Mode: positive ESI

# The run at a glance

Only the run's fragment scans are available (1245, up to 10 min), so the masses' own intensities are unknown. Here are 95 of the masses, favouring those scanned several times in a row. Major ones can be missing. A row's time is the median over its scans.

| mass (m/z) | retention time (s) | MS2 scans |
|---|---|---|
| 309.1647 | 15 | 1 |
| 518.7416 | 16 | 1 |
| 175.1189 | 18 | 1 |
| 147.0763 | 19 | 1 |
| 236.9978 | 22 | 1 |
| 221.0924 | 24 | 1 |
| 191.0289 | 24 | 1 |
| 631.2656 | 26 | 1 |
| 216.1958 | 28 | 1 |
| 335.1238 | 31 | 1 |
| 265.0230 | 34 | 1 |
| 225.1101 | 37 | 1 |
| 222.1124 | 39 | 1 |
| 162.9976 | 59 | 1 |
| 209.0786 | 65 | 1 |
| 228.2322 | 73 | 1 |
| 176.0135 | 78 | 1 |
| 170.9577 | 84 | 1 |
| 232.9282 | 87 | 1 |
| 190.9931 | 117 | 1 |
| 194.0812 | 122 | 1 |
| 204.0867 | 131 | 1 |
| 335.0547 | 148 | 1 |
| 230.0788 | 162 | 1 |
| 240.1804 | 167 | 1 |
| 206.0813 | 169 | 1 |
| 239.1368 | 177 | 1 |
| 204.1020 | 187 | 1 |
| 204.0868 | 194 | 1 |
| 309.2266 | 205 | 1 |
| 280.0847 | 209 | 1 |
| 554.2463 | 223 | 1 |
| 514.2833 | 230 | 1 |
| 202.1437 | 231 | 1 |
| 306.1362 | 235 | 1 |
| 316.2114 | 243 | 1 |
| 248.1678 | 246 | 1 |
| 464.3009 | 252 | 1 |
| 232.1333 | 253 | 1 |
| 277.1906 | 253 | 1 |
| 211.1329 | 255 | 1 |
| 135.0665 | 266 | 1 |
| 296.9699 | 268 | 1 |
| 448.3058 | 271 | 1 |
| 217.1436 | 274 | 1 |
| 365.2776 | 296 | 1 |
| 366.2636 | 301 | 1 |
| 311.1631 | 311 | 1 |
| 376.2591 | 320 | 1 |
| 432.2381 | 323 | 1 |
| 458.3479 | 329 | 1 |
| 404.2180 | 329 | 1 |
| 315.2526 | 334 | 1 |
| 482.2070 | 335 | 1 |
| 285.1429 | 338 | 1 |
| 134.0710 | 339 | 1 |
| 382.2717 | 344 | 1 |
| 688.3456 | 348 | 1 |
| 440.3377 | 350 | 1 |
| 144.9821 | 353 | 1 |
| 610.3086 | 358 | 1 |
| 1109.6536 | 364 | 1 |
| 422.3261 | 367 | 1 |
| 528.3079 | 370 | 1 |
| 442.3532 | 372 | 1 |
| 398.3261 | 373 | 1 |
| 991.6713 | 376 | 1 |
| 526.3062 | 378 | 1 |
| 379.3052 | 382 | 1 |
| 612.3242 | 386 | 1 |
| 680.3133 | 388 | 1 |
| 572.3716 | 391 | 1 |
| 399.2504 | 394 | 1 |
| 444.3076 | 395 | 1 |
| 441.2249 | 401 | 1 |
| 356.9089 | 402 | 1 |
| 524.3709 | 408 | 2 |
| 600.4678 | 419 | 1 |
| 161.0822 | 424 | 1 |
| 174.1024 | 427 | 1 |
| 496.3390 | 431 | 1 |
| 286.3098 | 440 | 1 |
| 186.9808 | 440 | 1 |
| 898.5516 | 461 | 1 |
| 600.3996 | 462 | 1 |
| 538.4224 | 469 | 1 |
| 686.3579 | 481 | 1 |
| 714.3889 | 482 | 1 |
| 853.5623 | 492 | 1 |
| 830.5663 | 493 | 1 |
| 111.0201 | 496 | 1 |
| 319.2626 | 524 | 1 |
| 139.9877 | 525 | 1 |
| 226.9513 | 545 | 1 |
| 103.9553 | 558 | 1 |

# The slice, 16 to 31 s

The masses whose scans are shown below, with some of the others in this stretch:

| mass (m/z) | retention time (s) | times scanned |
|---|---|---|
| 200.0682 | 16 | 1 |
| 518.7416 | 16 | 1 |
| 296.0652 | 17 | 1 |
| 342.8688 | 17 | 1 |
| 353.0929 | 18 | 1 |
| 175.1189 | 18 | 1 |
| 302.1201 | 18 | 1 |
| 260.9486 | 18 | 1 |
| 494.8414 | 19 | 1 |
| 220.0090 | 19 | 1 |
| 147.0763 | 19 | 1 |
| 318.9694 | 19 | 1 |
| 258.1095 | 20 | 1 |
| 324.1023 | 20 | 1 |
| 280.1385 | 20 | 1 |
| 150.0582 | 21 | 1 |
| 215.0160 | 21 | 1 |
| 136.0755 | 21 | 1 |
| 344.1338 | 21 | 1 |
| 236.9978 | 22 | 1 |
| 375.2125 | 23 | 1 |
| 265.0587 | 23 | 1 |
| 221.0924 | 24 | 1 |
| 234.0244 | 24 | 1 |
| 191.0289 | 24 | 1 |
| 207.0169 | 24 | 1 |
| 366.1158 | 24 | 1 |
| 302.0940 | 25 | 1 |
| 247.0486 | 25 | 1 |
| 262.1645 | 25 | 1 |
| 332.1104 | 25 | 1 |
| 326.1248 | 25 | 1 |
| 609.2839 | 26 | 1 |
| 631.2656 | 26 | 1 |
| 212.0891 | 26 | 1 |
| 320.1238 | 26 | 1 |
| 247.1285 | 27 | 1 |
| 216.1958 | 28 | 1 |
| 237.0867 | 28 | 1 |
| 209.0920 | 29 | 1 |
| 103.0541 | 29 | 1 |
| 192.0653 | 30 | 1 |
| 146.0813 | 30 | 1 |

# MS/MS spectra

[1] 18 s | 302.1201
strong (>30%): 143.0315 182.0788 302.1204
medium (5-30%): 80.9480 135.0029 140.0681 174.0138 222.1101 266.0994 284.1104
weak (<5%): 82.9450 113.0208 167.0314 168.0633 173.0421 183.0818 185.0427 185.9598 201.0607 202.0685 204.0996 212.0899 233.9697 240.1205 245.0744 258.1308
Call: C11H21NNaO7+; most likely C11H21NO7 as [M+Na]+. No structure assigned. (p = 0.98).
Ranked candidates for C11H21NO7 [M+Na]+:
- CC(C)C(NC(C=O)C(O)C(O)C(O)CO)C(=O)O 0.13
- N-(1-deoxy-fructopyranos-1-yl)-valine betaine, CC(C)C(NCC1(O)OCC(O)C(O)C1O)C(=O)O 0.05
- not listed 0.82
Peaks:
- m/z 302.1204 C11H21NNaO7+ precursor
- m/z 284.1104 C11H19NNaO6+
- m/z 258.1308 C10H21NNaO5+
- m/z 240.1205 C10H19NNaO4+
- m/z 222.1101 C10H17NNaO3+
- m/z 202.0685 C6H13NNaO5+
- m/z 182.0788 C7H13NNaO3+
- m/z 143.0315 C4H8NaO4+
- m/z 140.0681 C5H11NNaO2+

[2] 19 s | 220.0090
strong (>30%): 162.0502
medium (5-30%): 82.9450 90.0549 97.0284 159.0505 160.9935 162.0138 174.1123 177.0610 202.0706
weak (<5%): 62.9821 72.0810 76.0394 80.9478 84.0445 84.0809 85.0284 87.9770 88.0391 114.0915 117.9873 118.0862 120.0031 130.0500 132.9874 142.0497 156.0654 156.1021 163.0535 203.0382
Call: Not annotated.

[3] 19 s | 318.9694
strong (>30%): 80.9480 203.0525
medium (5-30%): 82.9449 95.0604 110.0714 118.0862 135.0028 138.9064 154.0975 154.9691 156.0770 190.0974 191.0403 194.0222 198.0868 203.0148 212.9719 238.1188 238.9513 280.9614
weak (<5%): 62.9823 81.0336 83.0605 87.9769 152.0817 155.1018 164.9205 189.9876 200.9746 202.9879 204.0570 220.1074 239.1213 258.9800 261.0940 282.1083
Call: Losses from the precursor: C6H12O6 to 138.9064. Low-mass fragments fit 118.0862 C5H12NO2+, 110.0714 C5H8N3+, 95.0604 C5H7N2+.

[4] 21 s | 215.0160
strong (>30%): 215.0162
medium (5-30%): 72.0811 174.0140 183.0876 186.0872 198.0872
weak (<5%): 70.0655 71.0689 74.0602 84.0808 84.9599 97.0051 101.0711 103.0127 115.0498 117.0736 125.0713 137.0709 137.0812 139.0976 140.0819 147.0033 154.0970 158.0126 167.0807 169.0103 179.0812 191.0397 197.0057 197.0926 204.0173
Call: Losses from the precursor: CH2O2 to 169.0103.

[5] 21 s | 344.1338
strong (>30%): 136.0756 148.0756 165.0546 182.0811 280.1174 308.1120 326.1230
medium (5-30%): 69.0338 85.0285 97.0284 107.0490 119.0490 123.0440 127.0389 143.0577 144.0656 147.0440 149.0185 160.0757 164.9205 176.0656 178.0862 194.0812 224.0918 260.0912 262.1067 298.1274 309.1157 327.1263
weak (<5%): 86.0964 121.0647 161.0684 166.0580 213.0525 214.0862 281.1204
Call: C15H22NO8+; most likely C15H21NO8 as [M+H]+. No structure assigned. (p = 0.97). Likely class: Carboxylic acids and derivatives.
Ranked candidates for C15H21NO8 [M+H]+:
- N-(1-deoxy-fructopyranos-1-yl)-tyrosine betaine, O=C(O)C(Cc1ccc(O)cc1)NCC1(O)OCC(O)C(O)C1O 0.18
- N-Fructosyl tyrosine, O=C(O)C(Cc1ccc(O)cc1)NCC1(O)OC(CO)C(O)C1O 0.17
- O=C(O)C(Cc1ccc(O)cc1)NCC(=O)C(O)C(O)C(O)CO 0.03
- not listed 0.62
Peaks:
- m/z 326.1230 C15H20NO7+
- m/z 308.1120 C15H18NO6+
- m/z 298.1274 C14H20NO6+
- m/z 280.1174 C14H18NO5+
- m/z 262.1067 C14H16NO4+
- m/z 260.0912 C14H14NO4+
- m/z 224.0918 C11H14NO4+
- m/z 214.0862 C13H12NO2+
- m/z 194.0812 C10H12NO3+
- m/z 182.0811 C9H12NO3+
- m/z 178.0862 C10H12NO2+
- m/z 165.0546 C9H9O3+
- m/z 160.0757 C10H10NO+
- m/z 148.0756 C9H10NO+
- m/z 147.0440 C9H7O2+
- m/z 144.0656 C6H10NO3+
- m/z 136.0756 C8H10NO+
- m/z 127.0389 C6H7O3+
- m/z 123.0440 C7H7O2+
- m/z 121.0647 C8H9O+
- m/z 119.0490 C8H7O+
- m/z 107.0490 C7H7O+
- m/z 97.0284 C5H5O2+
- m/z 86.0964 C5H12N+
- m/z 85.0285 C4H5O2+
- m/z 69.0338 C4H5O+

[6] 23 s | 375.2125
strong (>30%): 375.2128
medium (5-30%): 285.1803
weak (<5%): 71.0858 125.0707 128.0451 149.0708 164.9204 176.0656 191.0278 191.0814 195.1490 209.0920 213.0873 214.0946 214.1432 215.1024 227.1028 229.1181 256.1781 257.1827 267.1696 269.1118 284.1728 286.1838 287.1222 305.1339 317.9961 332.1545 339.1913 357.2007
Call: Formula candidates: C17H31N2O7+ 0.82. If right, neutral C17H30N2O7, [M+H]+. Under C17H31N2O7+: fragments: 305.1339 C12H21N2O7+, 285.1803 C14H25N2O4+, 267.1696 C14H23N2O3+, 229.1181 C10H17N2O4+, 227.1028 C10H15N2O4+, 215.1024 C9H15N2O4+, 195.1490 C11H19N2O+, 191.0814 C10H11N2O2+.

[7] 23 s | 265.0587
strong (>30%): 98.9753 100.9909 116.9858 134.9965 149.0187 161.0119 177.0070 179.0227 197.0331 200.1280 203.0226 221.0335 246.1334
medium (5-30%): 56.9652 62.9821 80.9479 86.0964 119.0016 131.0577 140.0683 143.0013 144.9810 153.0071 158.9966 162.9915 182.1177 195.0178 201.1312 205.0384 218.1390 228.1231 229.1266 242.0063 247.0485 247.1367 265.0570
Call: Likely calcium adduct ion: CaC8H17O7+. (p = 0.67)

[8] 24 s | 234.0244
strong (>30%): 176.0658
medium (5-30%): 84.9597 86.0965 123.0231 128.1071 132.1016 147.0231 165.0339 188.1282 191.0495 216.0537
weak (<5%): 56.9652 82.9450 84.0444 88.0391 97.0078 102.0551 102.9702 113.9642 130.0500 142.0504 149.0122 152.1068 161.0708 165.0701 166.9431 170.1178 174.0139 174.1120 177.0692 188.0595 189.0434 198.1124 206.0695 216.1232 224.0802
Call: Ion formula probably C4H10N3NaO5P+. This spectrum alone may not be enough to confirm it. Some main peaks are unassigned, so the spectrum may be mixed.

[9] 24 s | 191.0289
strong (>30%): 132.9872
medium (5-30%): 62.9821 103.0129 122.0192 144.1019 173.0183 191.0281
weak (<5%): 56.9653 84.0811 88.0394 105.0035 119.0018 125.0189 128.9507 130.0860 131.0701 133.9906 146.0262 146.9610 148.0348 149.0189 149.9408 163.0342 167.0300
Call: Likely inorganic or metal-containing ion. (p = 0.80)

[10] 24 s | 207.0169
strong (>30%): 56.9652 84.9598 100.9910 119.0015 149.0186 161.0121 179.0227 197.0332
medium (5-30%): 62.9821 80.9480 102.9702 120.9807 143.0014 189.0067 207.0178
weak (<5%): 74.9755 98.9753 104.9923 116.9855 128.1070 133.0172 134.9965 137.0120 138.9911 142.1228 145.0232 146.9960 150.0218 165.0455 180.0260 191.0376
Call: Likely calcium adduct ion: CaC5H11O6+. (p = 0.76)

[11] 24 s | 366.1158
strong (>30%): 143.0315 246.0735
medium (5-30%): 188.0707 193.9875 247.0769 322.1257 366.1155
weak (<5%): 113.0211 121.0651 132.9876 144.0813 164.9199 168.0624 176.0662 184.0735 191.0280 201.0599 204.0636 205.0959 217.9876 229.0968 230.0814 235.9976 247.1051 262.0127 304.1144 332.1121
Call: Appears at about the same time as scan 5, and together they fit one molecule, C15H21NO8, as [M+H]+ there and [M+Na]+ here. The ion is then C15H21NNaO8+.
Peaks:
- m/z 366.1155 C15H21NNaO8+ precursor
- m/z 322.1257 C14H21NNaO6+
- m/z 304.1144 C14H19NNaO5+
- m/z 246.0735 C11H13NNaO4+
- m/z 230.0814 C13H12NO3+
- m/z 204.0636 C9H11NNaO3+
- m/z 188.0707 C11H10NO2+
- m/z 168.0624 C6H11NNaO3+
- m/z 143.0315 C4H8NaO4+
- m/z 113.0211 C3H6NaO3+

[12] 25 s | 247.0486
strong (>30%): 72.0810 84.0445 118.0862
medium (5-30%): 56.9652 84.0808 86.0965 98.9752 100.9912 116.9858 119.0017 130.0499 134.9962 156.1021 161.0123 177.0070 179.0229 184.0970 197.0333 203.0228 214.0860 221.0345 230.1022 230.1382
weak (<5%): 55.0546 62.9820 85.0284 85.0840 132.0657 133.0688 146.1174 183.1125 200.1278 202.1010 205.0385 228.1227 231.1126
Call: Low-mass fragments fit 130.0499 C5H8NO3+, 84.0808 C5H10N+, 84.0445 C4H6NO+, 72.0810 C4H10N+. Commonly read as 84.0808 (lysine or pipecolate immonium), 84.0445 (glutamate or glutamine fragment), though other structures fit.

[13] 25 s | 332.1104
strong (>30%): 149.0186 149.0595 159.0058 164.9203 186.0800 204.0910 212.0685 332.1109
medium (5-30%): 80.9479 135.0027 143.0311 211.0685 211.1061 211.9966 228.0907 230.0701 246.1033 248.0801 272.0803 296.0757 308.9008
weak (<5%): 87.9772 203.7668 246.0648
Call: Ion formula probably C12H23KNO7+. This ion alone may not settle the call. (p = 0.53).
Peaks:
- m/z 332.1109 C12H23KNO7+ precursor
- m/z 212.0685 C8H15KNO3+
- m/z 186.0800 C11H15K+•
- m/z 159.0058 C4H8KO4+
- m/z 149.0595 C9H9O2+

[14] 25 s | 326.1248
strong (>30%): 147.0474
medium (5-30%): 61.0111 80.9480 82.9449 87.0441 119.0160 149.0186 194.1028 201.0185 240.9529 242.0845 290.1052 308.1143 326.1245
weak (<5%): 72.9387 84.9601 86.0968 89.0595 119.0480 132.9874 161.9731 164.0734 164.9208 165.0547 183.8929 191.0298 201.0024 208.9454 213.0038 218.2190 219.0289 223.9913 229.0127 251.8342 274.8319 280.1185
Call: C12H24NO7S+; most likely C12H23NO7S as [M+H]+. No structure assigned. (p = 0.83).
Peaks:
- m/z 326.1245 C12H24NO7S+ precursor
- m/z 290.1052 C12H20NO5S+
- m/z 242.0845 C11H16NO3S+
- m/z 194.1028 C7H16NO5+
- m/z 147.0474 C6H11O2S+
- m/z 119.0160 C4H7O2S+
- m/z 87.0441 C4H7O2+
- m/z 61.0111 C2H5S+

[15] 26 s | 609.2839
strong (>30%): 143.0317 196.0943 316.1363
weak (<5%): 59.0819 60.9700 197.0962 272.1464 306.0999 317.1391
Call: Ion formula probably C24H46N2NaO14+. (p = 0.73). Likely class: Carboxylic acids and derivatives.
Peaks:
- m/z 316.1363 C12H23NNaO7+
- m/z 272.1464 C11H23NNaO5+
- m/z 196.0943 C8H15NNaO3+
- m/z 143.0317 C4H8NaO4+

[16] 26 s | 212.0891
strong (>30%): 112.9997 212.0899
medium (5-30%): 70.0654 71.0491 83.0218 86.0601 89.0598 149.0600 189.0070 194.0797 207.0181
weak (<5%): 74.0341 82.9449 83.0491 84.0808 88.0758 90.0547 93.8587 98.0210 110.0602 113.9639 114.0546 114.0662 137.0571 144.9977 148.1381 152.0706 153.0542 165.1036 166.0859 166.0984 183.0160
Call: C8H15NNaO4+; most likely C8H15NO4 as [M+Na]+. No structure assigned. (p = 0.92). Likely class: Carboxylic acids and derivatives. This ion alone may not settle the call.
Peaks:
- m/z 212.0899 C8H15NNaO4+ precursor
- m/z 194.0797 C8H13NNaO3+
- m/z 153.0542 C8H9O3+
- m/z 152.0706 C8H10NO2+
- m/z 137.0571 C6H10NaO2+
- m/z 114.0546 C5H8NO2+
- m/z 110.0602 C6H8NO+
- m/z 98.0210 C2H5NNaO2+
- m/z 90.0547 C3H8NO2+
- m/z 89.0598 C4H9O2+
- m/z 88.0758 C4H10NO+
- m/z 86.0601 C4H8NO+
- m/z 84.0808 C5H10N+
- m/z 83.0491 C5H7O+
- m/z 71.0491 C4H7O+
- m/z 70.0654 C4H8N+

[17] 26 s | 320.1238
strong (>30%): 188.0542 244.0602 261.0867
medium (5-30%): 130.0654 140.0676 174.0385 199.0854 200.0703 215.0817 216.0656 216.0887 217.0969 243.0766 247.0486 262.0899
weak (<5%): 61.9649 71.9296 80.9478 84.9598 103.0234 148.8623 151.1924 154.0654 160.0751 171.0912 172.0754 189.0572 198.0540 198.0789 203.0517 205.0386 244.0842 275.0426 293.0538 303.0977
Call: Ion formula probably C15H18N3O5+. (p = 0.79).
Peaks:
- m/z 261.0867 C13H13N2O4+
- m/z 244.0602 C13H10NO4+
- m/z 243.0766 C13H11N2O3+
- m/z 217.0969 C12H13N2O2+
- m/z 216.0656 C12H10NO3+
- m/z 215.0817 C12H11N2O2+
- m/z 200.0703 C12H10NO2+
- m/z 171.0912 C11H11N2+
- m/z 130.0654 C9H8N+

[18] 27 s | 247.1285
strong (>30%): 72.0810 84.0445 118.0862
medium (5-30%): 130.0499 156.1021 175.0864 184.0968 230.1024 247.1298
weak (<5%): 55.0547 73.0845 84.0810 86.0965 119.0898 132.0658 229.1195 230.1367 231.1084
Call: Likely gamma-glutamylvaline, CC(C)C(NC(=O)CCC(N)C(=O)O)C(=O)O (C10H18N2O5, [M+H]+). (p = 0.71). Likely class: Carboxylic acids and derivatives.
Ranked candidates for C10H18N2O5 [M+H]+:
- gamma-glutamylvaline, CC(C)C(NC(=O)CCC(N)C(=O)O)C(=O)O 0.71
- 2-amino-5-[[(1S)-1-carboxybutyl]amino]-5-oxopentanoic acid, CCCC(NC(=O)CCC(N)C(=O)O)C(=O)O 0.04
- not listed 0.25
Peaks:
- m/z 247.1298 C10H19N2O5+ precursor
- m/z 230.1024 C10H16NO5+
- m/z 184.0968 C9H14NO3+
- m/z 175.0864 C10H11N2O+
- m/z 156.1021 C8H14NO2+
- m/z 130.0499 C5H8NO3+ from *C(=O)CCC(N)C(=O)O
- m/z 118.0862 C5H12NO2+ from *NC(C(=O)O)C(C)C
- m/z 84.0445 C4H6NO+
- m/z 72.0810 C4H10N+ valine immonium

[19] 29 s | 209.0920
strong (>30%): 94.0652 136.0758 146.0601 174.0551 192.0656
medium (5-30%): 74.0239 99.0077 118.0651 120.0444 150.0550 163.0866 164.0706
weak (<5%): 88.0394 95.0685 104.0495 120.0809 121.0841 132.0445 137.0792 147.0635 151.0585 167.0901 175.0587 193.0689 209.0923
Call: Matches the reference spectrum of Kynurenine. Formula C10H12N2O3, ion [M+H]+, structure Nc1ccccc1C(=O)CC(N)C(=O)O. (Organooxygen compounds).
Peaks:
- m/z 209.0923 C10H13N2O3+ precursor
- m/z 192.0656 C10H10NO3+
- m/z 174.0551 C10H8NO2+
- m/z 164.0706 C9H10NO2+
- m/z 163.0866 C9H11N2O+
- m/z 150.0550 C8H8NO2+
- m/z 146.0601 C9H8NO+
- m/z 136.0758 C8H10NO+ from *CC(=O)c1ccccc1N
- m/z 132.0445 C8H6NO+
- m/z 120.0444 C7H6NO+ from *C(=O)c1ccccc1N
- m/z 118.0651 C8H8N+
- m/z 104.0495 C7H6N+
- m/z 99.0077 C4H3O3+
- m/z 94.0652 C6H8N+ from *c1ccccc1N
- m/z 88.0394 C3H6NO2+
- m/z 74.0239 C2H4NO2+

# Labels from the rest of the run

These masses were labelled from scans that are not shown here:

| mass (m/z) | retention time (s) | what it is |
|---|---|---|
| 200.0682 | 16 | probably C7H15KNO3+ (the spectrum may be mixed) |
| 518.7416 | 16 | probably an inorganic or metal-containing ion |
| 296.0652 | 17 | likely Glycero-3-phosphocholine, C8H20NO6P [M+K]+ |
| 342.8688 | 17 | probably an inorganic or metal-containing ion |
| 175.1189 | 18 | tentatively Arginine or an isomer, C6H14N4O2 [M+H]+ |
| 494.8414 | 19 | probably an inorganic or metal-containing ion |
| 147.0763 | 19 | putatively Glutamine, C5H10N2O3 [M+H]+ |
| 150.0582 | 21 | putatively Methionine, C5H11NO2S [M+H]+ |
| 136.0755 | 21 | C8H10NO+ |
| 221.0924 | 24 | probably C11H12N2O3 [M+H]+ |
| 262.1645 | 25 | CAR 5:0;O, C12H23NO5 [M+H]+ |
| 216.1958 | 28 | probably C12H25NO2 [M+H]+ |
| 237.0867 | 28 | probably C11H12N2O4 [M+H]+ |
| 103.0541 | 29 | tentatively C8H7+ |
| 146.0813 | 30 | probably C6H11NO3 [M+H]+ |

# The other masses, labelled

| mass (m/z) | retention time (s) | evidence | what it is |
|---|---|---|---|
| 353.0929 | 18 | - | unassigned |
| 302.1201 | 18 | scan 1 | probably C11H21NO7 [M+Na]+ |
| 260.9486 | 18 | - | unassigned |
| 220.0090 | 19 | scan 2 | unassigned |
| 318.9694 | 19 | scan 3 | unassigned |
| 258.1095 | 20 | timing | probably [M+H]+ of the molecule that gives 296.0652 (likely Glycero-3-phosphocholine) |
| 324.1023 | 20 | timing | probably [M+2Na-H]+ of the molecule that gives 302.1201 (C11H21NO7) |
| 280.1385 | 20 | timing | probably [M+H]+ of the molecule that gives 302.1201 (C11H21NO7) |
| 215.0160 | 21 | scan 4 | unassigned |
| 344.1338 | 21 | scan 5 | probably C15H21NO8 [M+H]+ |
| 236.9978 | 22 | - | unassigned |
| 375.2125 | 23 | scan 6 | unassigned |
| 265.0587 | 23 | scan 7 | probably a calcium adduct ion |
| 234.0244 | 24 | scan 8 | tentatively C4H10N3NaO5P+ (the spectrum may be mixed) |
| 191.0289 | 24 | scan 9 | probably an inorganic or metal-containing ion |
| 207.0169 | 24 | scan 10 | probably a calcium adduct ion |
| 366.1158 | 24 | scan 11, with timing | probably [M+Na]+ of the molecule that gives 344.1338 (C15H21NO8) |
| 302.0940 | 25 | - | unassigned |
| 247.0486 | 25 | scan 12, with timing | probably [M+K]+ of the molecule that gives 209.0920 (putatively Kynurenine) |
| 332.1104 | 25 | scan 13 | tentatively C12H23KNO7+ |
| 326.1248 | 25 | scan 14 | probably C12H23NO7S [M+H]+ |
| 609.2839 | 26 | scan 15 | tentatively C24H46N2NaO14+ |
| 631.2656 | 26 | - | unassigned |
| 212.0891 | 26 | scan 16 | probably C8H15NO4 [M+Na]+ |
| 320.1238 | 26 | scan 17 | tentatively C15H18N3O5+ |
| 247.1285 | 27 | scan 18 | likely gamma-glutamylvaline, C10H18N2O5 [M+H]+ |
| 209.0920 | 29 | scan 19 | putatively Kynurenine, C10H12N2O3 [M+H]+ |
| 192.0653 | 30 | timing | probably [M+H-NH3]+ of the molecule that gives 209.0920 (putatively Kynurenine) |

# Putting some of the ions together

- At 17 s, 2 masses probably come from one molecule, likely Glycero-3-phosphocholine (C8H20NO6P): 296.0652 [M+K]+ and 258.1095 [M+H]+.
- At 18 s, 3 masses probably come from one molecule, C11H21NO7: 302.1201 [M+Na]+, 280.1385 [M+H]+ and 324.1023 [M+2Na-H]+.
- At 21 s, 2 masses probably come from one molecule, C15H21NO8: 344.1338 [M+H]+ and 366.1158 [M+Na]+.
- At 29 s, 3 masses probably come from one molecule, putatively Kynurenine (C10H12N2O3): 209.0920 [M+H]+, 247.0486 [M+K]+ and 192.0653 [M+H-NH3]+.